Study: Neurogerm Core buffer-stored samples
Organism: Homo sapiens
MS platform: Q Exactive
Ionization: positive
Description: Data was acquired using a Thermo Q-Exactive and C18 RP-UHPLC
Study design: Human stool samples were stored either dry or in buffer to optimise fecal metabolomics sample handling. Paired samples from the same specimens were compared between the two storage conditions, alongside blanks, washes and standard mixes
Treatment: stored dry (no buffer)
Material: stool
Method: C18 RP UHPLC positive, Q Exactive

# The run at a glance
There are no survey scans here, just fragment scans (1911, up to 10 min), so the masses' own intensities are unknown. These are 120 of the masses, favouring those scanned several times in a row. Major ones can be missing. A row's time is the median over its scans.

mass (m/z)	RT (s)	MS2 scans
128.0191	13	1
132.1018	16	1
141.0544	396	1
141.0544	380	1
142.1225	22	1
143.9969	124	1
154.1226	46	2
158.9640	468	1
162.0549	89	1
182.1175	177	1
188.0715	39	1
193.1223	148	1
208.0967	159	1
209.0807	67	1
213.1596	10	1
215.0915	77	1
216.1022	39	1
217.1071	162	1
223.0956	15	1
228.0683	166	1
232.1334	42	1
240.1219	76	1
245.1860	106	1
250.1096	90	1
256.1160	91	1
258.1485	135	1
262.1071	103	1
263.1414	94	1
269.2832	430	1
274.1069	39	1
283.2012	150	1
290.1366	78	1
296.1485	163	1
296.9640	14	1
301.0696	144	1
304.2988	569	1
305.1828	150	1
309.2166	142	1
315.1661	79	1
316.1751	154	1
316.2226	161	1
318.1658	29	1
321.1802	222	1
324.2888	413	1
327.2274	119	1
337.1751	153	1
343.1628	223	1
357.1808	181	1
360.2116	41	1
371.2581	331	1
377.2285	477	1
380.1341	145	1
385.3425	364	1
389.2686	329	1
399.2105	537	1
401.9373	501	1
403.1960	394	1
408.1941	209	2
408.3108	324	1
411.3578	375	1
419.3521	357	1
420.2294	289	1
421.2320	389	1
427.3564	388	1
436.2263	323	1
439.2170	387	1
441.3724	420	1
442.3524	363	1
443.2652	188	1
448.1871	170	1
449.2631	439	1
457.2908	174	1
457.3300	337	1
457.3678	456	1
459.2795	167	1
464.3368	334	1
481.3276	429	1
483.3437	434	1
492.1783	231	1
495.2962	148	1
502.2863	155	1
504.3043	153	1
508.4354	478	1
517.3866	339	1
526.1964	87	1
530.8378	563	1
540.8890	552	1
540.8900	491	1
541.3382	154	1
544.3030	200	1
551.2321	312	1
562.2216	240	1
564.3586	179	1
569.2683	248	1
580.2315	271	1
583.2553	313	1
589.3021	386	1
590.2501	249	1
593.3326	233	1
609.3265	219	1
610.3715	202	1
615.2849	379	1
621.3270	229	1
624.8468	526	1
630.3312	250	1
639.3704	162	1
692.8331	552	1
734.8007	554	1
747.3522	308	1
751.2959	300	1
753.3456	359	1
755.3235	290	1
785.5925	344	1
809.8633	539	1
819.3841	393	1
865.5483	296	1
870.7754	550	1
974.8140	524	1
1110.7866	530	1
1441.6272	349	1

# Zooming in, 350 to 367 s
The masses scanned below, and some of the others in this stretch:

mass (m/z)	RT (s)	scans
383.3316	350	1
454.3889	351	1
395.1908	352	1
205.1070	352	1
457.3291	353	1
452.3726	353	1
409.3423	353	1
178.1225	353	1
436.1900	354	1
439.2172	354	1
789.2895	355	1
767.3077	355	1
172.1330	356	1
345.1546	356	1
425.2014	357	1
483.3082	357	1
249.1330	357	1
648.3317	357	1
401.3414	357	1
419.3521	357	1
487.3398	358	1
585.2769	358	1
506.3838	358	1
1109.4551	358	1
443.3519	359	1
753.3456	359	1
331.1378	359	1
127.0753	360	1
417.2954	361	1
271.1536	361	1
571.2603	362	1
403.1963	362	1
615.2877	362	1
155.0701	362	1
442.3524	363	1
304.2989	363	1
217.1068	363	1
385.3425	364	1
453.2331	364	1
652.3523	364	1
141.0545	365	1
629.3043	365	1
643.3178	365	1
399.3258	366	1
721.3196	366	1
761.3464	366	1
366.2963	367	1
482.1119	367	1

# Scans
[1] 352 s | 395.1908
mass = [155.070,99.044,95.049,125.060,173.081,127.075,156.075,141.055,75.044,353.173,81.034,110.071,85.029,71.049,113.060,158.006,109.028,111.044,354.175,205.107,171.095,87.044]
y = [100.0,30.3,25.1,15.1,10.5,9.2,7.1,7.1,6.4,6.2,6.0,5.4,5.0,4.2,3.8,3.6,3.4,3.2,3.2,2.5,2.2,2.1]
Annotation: Likely formula C17H30O10 ([M+H]+, ion C17H31O10+).
Ranked candidates for C17H30O10 [M+H]+: COCC1OC(OC2C3COC(O3)C(OC)C2OC)C(OC)C(OC)C1O (in silico) 10% | COCC1OC(OC2C3COC(O3)C(O)C2OC)C(OC)C(OC)C1OC (in silico) 3% | COCC1OC(OC2C=C(OC)C(O)OC2CO)C(OC)C(OC)C1OC 3% | COCC1OC(OC2C3COC(O3)C(OC)C2OC)C(O)C(OC)C1OC (in silico) 3% | not listed 81%
Peak assignments: 71.049 C4H7O+ | 75.044 C3H7O2+ | 81.034 C5H5O+ | 85.029 C4H5O2+ | 95.049 C6H7O+ | 99.044 C5H7O2+ | 125.060 C7H9O2+ | 127.075 C7H11O2+ | 141.055 C7H9O3+ | 155.070 C8H11O3+ | 173.081 C8H13O4+

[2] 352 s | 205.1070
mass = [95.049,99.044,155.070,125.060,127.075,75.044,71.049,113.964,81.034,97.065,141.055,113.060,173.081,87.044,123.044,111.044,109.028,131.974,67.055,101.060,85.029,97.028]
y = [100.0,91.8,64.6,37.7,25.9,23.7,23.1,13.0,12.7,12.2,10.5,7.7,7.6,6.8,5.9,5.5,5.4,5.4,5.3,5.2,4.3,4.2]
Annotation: Composition C9H17O5+; not identified further.
Peak assignments: 67.055 C5H7+ | 71.049 C4H7O+ | 75.044 C3H7O2+ | 81.034 C5H5O+ | 85.029 C4H5O2+ | 87.044 C4H7O2+ | 95.049 C6H7O+ | 97.028 C5H5O2+ | 97.065 C6H9O+ | 99.044 C5H7O2+ | 101.060 C5H9O2+ | 109.028 C6H5O2+ | 111.044 C6H7O2+ | 113.060 C6H9O2+ | 123.044 C7H7O2+ | 125.060 C7H9O2+ | 127.075 C7H11O2+ | 141.055 C7H9O3+ | 155.070 C8H11O3+ | 173.081 C8H13O4+

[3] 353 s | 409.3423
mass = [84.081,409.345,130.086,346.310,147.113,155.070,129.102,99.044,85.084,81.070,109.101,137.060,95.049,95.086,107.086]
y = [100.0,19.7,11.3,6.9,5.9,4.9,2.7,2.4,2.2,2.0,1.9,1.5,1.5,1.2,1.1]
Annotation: Likely formula C24H44N2O3 ([M+H]+, ion C24H45N2O3+). Class: Carboxylic acids and derivatives.
Peak assignments: 84.081 C5H10N+ | 130.086 C6H12NO2+ | 147.113 C6H15N2O2+ | 155.070 C8H11O3+ | 346.310 C23H40NO+ | 409.345 precursor

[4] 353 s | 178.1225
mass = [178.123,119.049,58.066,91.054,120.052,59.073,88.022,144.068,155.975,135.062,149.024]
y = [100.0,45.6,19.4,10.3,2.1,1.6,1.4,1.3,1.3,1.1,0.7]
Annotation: Composition C11H16NO+; not identified further. Class: Benzene and substituted derivatives.
Ranked candidates for C11H16NO [M]+: (3-formylphenyl)methyl-trimethylazanium, C[N+](C)(C)Cc1cccc(C=O)c1 34% | (2-formylphenyl)methyl-trimethylazanium, C[N+](C)(C)Cc1ccccc1C=O 27% | trimethyl(phenacyl)azanium, C[N+](C)(C)CC(=O)c1ccccc1 16% | (4-formylphenyl)methyl-trimethylazanium, C[N+](C)(C)Cc1ccc(C=O)cc1 4% | not listed 19%
Peak assignments: 58.066 C3H8N+ | 91.054 C7H7+ | 119.049 C8H7O+ | 178.123 precursor

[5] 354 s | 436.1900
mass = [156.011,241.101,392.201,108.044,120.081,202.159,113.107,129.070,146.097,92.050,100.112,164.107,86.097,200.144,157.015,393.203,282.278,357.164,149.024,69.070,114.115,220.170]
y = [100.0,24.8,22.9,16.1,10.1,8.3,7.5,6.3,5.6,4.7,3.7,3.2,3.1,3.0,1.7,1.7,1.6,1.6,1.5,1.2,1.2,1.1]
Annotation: [M+H]+ of C21H29N3O5S; a weak lead is CC(C)CN(CC(O)C(Cc1ccccc1)NC(=O)O)S(=O)(=O)c1ccc(N)cc1 or something close to it.
Ranked candidates for C21H29N3O5S [M+H]+: CC(C)CN(CC(O)C(Cc1ccccc1)NC(=O)O)S(=O)(=O)c1ccc(N)cc1 43% | not listed 57%
Peak assignments: 92.050 C6H6N+ | 108.044 C6H6NO+ | 113.107 C6H13N2+ | 120.081 C8H10N+ | 129.070 C10H9+ | 146.097 C10H12N+ | 156.011 C6H6NO2S+ | 202.159 C14H20N+ | 392.201 C20H30N3O3S+

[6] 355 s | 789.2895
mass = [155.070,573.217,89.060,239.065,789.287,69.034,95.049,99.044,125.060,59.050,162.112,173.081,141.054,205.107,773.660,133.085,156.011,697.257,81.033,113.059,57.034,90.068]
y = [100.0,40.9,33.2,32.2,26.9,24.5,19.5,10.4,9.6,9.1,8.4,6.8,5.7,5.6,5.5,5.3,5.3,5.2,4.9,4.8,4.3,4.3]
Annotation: Low-mass fragments fit 155.070 C8H11O3+, 125.060 C7H9O2+, 99.044 C5H7O2+, 89.060 C4H9O2+, 69.034 C4H5O+, 59.050 C3H7O+. Possible markers: 89.060 (polyethylene glycol unit). No confident formula. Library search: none.

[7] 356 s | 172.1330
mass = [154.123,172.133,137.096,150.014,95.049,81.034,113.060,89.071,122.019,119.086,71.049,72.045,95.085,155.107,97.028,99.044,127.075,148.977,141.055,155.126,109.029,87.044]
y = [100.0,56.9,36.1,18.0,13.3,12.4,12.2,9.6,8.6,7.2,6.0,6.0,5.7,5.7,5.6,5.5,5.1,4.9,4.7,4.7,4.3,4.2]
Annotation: Likely gabapentin, NCC1(CC(=O)O)CCCCC1 or a close isomer (C9H17NO2, [M+H]+).
Ranked candidates for C9H17NO2 [M+H]+: gabapentin, NCC1(CC(=O)O)CCCCC1 46% | not listed 54%
Peak assignments: 71.049 C4H7O+ | 72.045 C3H6NO+ | 81.034 C5H5O+ | 87.044 C4H7O2+ | 95.049 C6H7O+ | 95.085 C7H11+ | 99.044 C5H7O2+ | 113.060 C6H9O2+ | 119.086 C9H11+ | 127.075 C7H11O2+ | 137.096 C9H13O+ | 154.123 C9H16NO+ | 155.107 C9H15O2+ | 172.133 precursor

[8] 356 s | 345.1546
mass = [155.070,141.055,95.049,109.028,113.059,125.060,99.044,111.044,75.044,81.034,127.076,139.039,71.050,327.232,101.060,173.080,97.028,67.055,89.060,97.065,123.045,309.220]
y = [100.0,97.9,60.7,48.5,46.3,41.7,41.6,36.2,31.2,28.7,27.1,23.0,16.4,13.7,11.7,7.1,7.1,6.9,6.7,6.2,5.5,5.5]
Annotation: Composition C16H25O8+; not identified further.
Peak assignments: 67.055 C5H7+ | 71.050 C4H7O+ | 75.044 C3H7O2+ | 81.034 C5H5O+ | 89.060 C4H9O2+ | 95.049 C6H7O+ | 97.028 C5H5O2+ | 97.065 C6H9O+ | 99.044 C5H7O2+ | 101.060 C5H9O2+ | 109.028 C6H5O2+ | 111.044 C6H7O2+ | 113.059 C6H9O2+ | 123.045 C7H7O2+ | 125.060 C7H9O2+ | 127.076 C7H11O2+ | 139.039 C7H7O3+ | 141.055 C7H9O3+ | 155.070 C8H11O3+ | 173.080 C8H13O4+

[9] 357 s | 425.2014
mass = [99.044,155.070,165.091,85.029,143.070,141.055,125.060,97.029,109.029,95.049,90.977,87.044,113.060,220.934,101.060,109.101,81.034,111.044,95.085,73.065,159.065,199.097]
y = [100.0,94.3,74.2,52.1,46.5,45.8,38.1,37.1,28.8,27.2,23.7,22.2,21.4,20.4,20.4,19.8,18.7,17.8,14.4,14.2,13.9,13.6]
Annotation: Best ion formula, uncertain: C18H33O11+.
Peak assignments: 73.065 C4H9O+ | 81.034 C5H5O+ | 85.029 C4H5O2+ | 87.044 C4H7O2+ | 95.049 C6H7O+ | 95.085 C7H11+ | 97.029 C5H5O2+ | 99.044 C5H7O2+ | 101.060 C5H9O2+ | 109.029 C6H5O2+ | 109.101 C8H13+ | 111.044 C6H7O2+ | 113.060 C6H9O2+ | 125.060 C7H9O2+ | 141.055 C7H9O3+ | 143.070 C7H11O3+ | 155.070 C8H11O3+ | 159.065 C7H11O4+ | 165.091 C10H13O2+ | 199.097 C10H15O4+

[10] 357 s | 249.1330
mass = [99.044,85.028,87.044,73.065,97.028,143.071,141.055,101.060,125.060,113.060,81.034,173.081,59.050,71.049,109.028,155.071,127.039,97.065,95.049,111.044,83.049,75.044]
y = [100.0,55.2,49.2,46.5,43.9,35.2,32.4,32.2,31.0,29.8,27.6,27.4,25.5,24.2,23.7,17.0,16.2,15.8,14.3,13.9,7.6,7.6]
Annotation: Composition C11H21O6+; not identified further.
Peak assignments: 59.050 C3H7O+ | 71.049 C4H7O+ | 73.065 C4H9O+ | 75.044 C3H7O2+ | 81.034 C5H5O+ | 83.049 C5H7O+ | 85.028 C4H5O2+ | 87.044 C4H7O2+ | 95.049 C6H7O+ | 97.028 C5H5O2+ | 97.065 C6H9O+ | 99.044 C5H7O2+ | 101.060 C5H9O2+ | 109.028 C6H5O2+ | 111.044 C6H7O2+ | 113.060 C6H9O2+ | 125.060 C7H9O2+ | 127.039 C6H7O3+ | 143.071 C7H11O3+ | 155.071 C8H11O3+ | 173.081 C8H13O4+

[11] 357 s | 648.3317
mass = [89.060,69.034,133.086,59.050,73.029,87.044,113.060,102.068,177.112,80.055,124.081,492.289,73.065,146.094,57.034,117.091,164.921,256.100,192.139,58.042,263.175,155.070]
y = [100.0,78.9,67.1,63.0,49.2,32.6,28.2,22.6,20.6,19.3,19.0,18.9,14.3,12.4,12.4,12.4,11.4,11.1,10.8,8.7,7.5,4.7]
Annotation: Low-mass fragments fit 133.086 C6H13O3+, 117.091 C6H13O2+, 113.060 C6H9O2+, 89.060 C4H9O2+, 87.044 C4H7O2+, 73.065 C4H9O+, 73.029 C3H5O2+, 69.034 C4H5O+, 59.050 C3H7O+, 57.034 C3H5O+. Possible markers: 133.086 (polyethylene glycol unit), 89.060 (polyethylene glycol unit). No confident formula. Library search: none.

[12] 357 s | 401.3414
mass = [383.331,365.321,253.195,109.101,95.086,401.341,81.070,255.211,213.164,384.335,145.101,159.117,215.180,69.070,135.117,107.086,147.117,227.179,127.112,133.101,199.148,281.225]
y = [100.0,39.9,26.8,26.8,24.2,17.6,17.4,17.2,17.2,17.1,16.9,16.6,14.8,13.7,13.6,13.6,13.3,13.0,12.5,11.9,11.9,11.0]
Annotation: Composition C27H45O2+; not identified further. Class: Steroids and steroid derivatives.
Peak assignments: 69.070 C5H9+ | 81.070 C6H9+ | 95.086 C7H11+ | 107.086 C8H11+ | 109.101 C8H13+ | 127.112 C8H15O+ | 133.101 C10H13+ | 135.117 C10H15+ | 145.101 C11H13+ | 147.117 C11H15+ | 159.117 C12H15+ | 199.148 C15H19+ | 213.164 C16H21+ | 215.180 C16H23+ | 227.179 C17H23+ | 255.211 C19H27+ | 365.321 C27H41+ | 383.331 C27H43O+ | 401.341 precursor

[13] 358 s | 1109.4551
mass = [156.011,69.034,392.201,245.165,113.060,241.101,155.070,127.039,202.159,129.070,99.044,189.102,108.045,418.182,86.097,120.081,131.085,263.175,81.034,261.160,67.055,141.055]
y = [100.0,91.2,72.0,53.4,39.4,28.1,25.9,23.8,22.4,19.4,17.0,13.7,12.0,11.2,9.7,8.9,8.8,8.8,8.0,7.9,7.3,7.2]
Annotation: Low-mass fragments fit 155.070 C8H11O3+, 141.055 C7H9O3+, 131.085 C10H11+, 129.070 C10H9+, 127.039 C6H7O3+, 120.081 C8H10N+, 113.060 C6H9O2+, 108.045 C6H6NO+, 99.044 C5H7O2+, 86.097 C5H12N+, 81.034 C5H5O+, 69.034 C4H5O+, 67.055 C5H7+. No confident formula. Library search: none.

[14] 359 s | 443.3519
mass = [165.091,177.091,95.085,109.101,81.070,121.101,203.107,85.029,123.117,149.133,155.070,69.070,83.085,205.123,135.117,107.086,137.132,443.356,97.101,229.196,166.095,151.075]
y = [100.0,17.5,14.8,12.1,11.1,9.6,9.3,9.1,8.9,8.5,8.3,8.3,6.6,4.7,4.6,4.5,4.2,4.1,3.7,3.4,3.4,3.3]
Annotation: Composition C29H47O3+; not identified further. Class: Prenol lipids.
Peak assignments: 69.070 C5H9+ | 81.070 C6H9+ | 83.085 C6H11+ | 85.029 C4H5O2+ | 95.085 C7H11+ | 107.086 C8H11+ | 109.101 C8H13+ | 121.101 C9H13+ | 123.117 C9H15+ | 135.117 C10H15+ | 137.132 C10H17+ | 149.133 C11H17+ | 155.070 C8H11O3+ | 165.091 C10H13O2+ | 177.091 C11H13O2+ | 203.107 C13H15O2+ | 205.123 C13H17O2+ | 443.356 precursor

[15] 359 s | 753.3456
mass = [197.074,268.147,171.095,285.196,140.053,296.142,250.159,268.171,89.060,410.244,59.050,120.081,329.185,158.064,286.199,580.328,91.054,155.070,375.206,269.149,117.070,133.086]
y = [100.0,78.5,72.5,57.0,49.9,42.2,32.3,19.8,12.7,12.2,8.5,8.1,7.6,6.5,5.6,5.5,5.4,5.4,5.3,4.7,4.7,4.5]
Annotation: Low-mass fragments fit 155.070 C8H11O3+, 120.081 C8H10N+, 91.054 C7H7+, 89.060 C4H9O2+, 59.050 C3H7O+. No confident formula. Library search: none.

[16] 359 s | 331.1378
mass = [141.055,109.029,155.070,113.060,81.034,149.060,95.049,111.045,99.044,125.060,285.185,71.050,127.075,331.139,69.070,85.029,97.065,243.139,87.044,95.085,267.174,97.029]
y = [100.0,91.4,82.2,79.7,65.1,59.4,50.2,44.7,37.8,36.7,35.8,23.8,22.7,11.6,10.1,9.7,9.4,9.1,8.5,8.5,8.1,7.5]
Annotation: Best ion formula, uncertain: C15H23O8+.
Peak assignments: 69.070 C5H9+ | 71.050 C4H7O+ | 81.034 C5H5O+ | 85.029 C4H5O2+ | 87.044 C4H7O2+ | 95.049 C6H7O+ | 95.085 C7H11+ | 97.029 C5H5O2+ | 97.065 C6H9O+ | 99.044 C5H7O2+ | 109.029 C6H5O2+ | 111.045 C6H7O2+ | 113.060 C6H9O2+ | 125.060 C7H9O2+ | 127.075 C7H11O2+ | 141.055 C7H9O3+ | 149.060 C9H9O2+ | 155.070 C8H11O3+ | 331.139 precursor

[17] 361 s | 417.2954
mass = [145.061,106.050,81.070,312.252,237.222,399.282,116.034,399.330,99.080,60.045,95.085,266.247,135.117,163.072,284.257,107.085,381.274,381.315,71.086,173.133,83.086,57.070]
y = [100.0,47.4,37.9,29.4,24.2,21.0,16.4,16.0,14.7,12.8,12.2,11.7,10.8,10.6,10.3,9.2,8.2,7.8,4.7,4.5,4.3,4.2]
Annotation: Likely formula C21H40N2O6 ([M+H]+, ion C21H41N2O6+).
Ranked candidates for C21H40N2O6 [M+H]+: CCCCCCCCCCCCCC(O)CC(=O)NCC(=O)NC(CO)C(=O)O (in silico) 15% | CC(C)CCCCCCCCCCC(O)CC(=O)NCC(=O)NC(CO)C(=O)O (in silico) 6% | not listed 79%
Peak assignments: 57.070 C4H9+ | 60.045 C2H6NO+ | 71.086 C5H11+ | 81.070 C6H9+ | 83.086 C6H11+ | 95.085 C7H11+ | 99.080 C6H11O+ | 106.050 C3H8NO3+ | 107.085 C8H11+ | 116.034 C4H6NO3+ | 135.117 C10H15+ | 145.061 C5H9N2O3+ | 163.072 C5H11N2O4+ | 173.133 C13H17+ | 237.222 C16H29O+ | 266.247 C17H32NO+ | 284.257 C17H34NO2+ | 312.252 C18H34NO3+ | 381.274 C21H37N2O4+

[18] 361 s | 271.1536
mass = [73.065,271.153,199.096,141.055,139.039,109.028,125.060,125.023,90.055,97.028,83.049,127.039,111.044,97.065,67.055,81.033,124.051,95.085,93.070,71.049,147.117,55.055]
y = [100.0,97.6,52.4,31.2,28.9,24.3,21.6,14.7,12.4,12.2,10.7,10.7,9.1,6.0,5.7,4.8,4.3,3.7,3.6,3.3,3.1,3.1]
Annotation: Best ion formula, uncertain: C14H23O5+.
Peak assignments: 67.055 C5H7+ | 73.065 C4H9O+ | 81.033 C5H5O+ | 83.049 C5H7O+ | 97.028 C5H5O2+ | 97.065 C6H9O+ | 109.028 C6H5O2+ | 111.044 C6H7O2+ | 125.023 C6H5O3+ | 125.060 C7H9O2+ | 127.039 C6H7O3+ | 139.039 C7H7O3+ | 141.055 C7H9O3+ | 199.096 C10H15O4+ | 271.153 precursor

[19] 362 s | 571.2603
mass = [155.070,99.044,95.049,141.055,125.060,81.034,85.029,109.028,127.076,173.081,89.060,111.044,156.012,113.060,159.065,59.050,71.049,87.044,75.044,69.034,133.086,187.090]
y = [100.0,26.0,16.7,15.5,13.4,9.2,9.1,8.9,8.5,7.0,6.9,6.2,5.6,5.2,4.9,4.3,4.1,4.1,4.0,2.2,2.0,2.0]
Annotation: Best ion formula, uncertain: C24H43O15+.
Peak assignments: 59.050 C3H7O+ | 71.049 C4H7O+ | 75.044 C3H7O2+ | 81.034 C5H5O+ | 85.029 C4H5O2+ | 87.044 C4H7O2+ | 89.060 C4H9O2+ | 95.049 C6H7O+ | 99.044 C5H7O2+ | 109.028 C6H5O2+ | 111.044 C6H7O2+ | 113.060 C6H9O2+ | 125.060 C7H9O2+ | 127.076 C7H11O2+ | 141.055 C7H9O3+ | 155.070 C8H11O3+ | 159.065 C7H11O4+ | 173.081 C8H13O4+

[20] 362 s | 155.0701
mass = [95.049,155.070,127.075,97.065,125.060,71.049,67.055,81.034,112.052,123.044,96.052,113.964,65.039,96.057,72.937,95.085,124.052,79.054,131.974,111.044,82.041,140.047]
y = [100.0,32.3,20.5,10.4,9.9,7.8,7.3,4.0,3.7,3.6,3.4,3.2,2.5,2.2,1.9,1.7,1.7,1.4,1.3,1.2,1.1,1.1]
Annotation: Composition C8H11O3+; not identified further.
Peak assignments: 67.055 C5H7+ | 71.049 C4H7O+ | 95.049 C6H7O+ | 97.065 C6H9O+ | 125.060 C7H9O2+ | 127.075 C7H11O2+ | 155.070 precursor

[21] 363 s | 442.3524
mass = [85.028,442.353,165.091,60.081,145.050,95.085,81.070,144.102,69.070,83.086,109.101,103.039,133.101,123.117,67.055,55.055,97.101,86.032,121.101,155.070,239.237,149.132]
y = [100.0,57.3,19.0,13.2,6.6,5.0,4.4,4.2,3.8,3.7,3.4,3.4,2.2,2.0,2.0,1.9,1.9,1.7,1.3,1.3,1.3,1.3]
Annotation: CAR 18:1;O, C25H47NO5, [M+H]+; acylcarnitine by its class-specific fragments.
Peak assignments: 60.081 C3H10N+ | 81.070 C6H9+ | 85.028 C4H5O2+ | 95.085 C7H11+ | 144.102 C7H14NO2+ | 145.050 C6H9O4+ | 165.091 C10H13O2+ | 442.353 precursor

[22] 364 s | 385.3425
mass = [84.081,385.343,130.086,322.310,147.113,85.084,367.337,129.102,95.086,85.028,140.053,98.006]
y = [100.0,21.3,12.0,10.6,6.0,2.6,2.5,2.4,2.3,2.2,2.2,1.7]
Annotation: Likely formula C22H44N2O3 ([M+H]+, ion C22H45N2O3+). Class: Carboxylic acids and derivatives.
Ranked candidates for C22H44N2O3 [M+H]+: 2-amino-6-(hexadecanoylamino)hexanoic acid, CCCCCCCCCCCCCCCC(=O)NCCCCC(N)C(=O)O 18% | Lys-C16:0, CCCCCCCCCCCCCCCC(=O)NC(CCCCN)C(=O)O 12% | not listed 70%
Peak assignments: 84.081 C5H10N+ | 130.086 C6H12NO2+ | 147.113 C6H15N2O2+ | 322.310 C21H40NO+ | 385.343 precursor

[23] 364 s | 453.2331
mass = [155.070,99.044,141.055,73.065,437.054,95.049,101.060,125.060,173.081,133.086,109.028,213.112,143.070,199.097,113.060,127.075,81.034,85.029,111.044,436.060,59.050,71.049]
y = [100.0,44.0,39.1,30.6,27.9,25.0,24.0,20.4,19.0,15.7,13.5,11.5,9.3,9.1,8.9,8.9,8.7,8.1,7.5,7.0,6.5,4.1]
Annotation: Likely formula C20H36O11 ([M+H]+, ion C20H37O11+).
Peak assignments: 59.050 C3H7O+ | 71.049 C4H7O+ | 73.065 C4H9O+ | 81.034 C5H5O+ | 85.029 C4H5O2+ | 95.049 C6H7O+ | 99.044 C5H7O2+ | 101.060 C5H9O2+ | 109.028 C6H5O2+ | 111.044 C6H7O2+ | 113.060 C6H9O2+ | 125.060 C7H9O2+ | 127.075 C7H11O2+ | 133.086 C6H13O3+ | 141.055 C7H9O3+ | 143.070 C7H11O3+ | 155.070 C8H11O3+ | 173.081 C8H13O4+ | 199.097 C10H15O4+ | 213.112 C11H17O4+

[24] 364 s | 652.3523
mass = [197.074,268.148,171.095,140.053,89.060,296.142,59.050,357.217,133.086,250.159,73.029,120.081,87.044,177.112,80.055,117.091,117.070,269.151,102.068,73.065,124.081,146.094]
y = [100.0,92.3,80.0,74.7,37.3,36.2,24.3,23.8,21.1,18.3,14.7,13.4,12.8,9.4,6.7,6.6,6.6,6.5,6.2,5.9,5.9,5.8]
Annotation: Low-mass fragments fit 133.086 C6H13O3+, 120.081 C8H10N+, 117.091 C6H13O2+, 117.070 C9H9+, 89.060 C4H9O2+, 87.044 C4H7O2+, 73.065 C4H9O+, 73.029 C3H5O2+, 59.050 C3H7O+. Possible markers: 133.086 (polyethylene glycol unit), 89.060 (polyethylene glycol unit). No confident formula. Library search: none.

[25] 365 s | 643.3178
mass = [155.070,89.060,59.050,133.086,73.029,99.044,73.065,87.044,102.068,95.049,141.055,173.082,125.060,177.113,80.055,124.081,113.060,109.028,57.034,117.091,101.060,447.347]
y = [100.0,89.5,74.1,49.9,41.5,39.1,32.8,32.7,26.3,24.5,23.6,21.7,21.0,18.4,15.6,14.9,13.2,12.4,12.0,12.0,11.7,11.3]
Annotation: Candidate ion formulas, none certain: C28H51O16+ 0.64. Top candidate: [M+H]+ of C28H50O16. Under C28H51O16+: peaks explained: 177.113 C8H17O4+, 173.082 C8H13O4+, 155.070 C8H11O3+, 141.055 C7H9O3+, 133.086 C6H13O3+, 125.060 C7H9O2+, 117.091 C6H13O2+, 113.060 C6H9O2+, 109.028 C6H5O2+, 101.060 C5H9O2+, 99.044 C5H7O2+, 95.049 C6H7O+, 89.060 C4H9O2+, 87.044 C4H7O2+, 73.065 C4H9O+, 73.029 C3H5O2+, 59.050 C3H7O+, 57.034 C3H5O+. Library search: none.

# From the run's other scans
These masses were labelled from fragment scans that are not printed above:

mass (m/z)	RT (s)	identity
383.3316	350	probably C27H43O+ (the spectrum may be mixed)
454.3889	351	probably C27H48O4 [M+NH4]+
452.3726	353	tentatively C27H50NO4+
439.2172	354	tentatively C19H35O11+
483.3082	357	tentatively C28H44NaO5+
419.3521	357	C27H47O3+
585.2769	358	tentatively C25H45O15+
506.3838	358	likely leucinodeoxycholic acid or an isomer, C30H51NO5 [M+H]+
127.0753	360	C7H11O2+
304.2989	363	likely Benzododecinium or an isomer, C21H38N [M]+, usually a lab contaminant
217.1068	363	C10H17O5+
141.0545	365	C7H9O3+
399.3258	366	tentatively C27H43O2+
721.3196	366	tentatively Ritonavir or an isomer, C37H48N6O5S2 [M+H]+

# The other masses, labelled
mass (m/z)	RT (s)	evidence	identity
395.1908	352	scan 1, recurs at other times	probably C17H30O10 [M+H]+ (perhaps background, or a peak's tail)
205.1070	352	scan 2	C9H17O5+
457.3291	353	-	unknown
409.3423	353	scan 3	probably C24H44N2O3 [M+H]+
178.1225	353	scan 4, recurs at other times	C11H16NO+ (perhaps background, or a peak's tail)
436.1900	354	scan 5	tentatively CC(C)CN(CC(O)C(Cc1ccccc1)NC(=O)O)S(=O)(=O)c1ccc(N)cc1 or an isomer, C21H29N3O5S [M+H]+
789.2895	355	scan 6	unknown
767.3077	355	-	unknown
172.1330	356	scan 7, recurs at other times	likely gabapentin or an isomer, C9H17NO2 [M+H]+ (perhaps background, or a peak's tail)
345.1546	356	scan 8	C16H25O8+
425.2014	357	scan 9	tentatively C18H33O11+
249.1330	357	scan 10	C11H21O6+
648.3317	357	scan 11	unknown
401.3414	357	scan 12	C27H45O2+
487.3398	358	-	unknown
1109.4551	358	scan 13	unknown
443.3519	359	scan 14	C29H47O3+
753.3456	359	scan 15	unknown
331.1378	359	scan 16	tentatively C15H23O8+
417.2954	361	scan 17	probably C21H40N2O6 [M+H]+
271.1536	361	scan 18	tentatively C14H23O5+
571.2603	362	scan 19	tentatively C24H43O15+
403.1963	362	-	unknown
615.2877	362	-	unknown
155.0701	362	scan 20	C8H11O3+
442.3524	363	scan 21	CAR 18:1;O, C25H47NO5 [M+H]+
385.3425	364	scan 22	probably C22H44N2O3 [M+H]+
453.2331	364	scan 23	probably C20H36O11 [M+H]+
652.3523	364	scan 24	unknown
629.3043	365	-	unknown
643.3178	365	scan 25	unknown
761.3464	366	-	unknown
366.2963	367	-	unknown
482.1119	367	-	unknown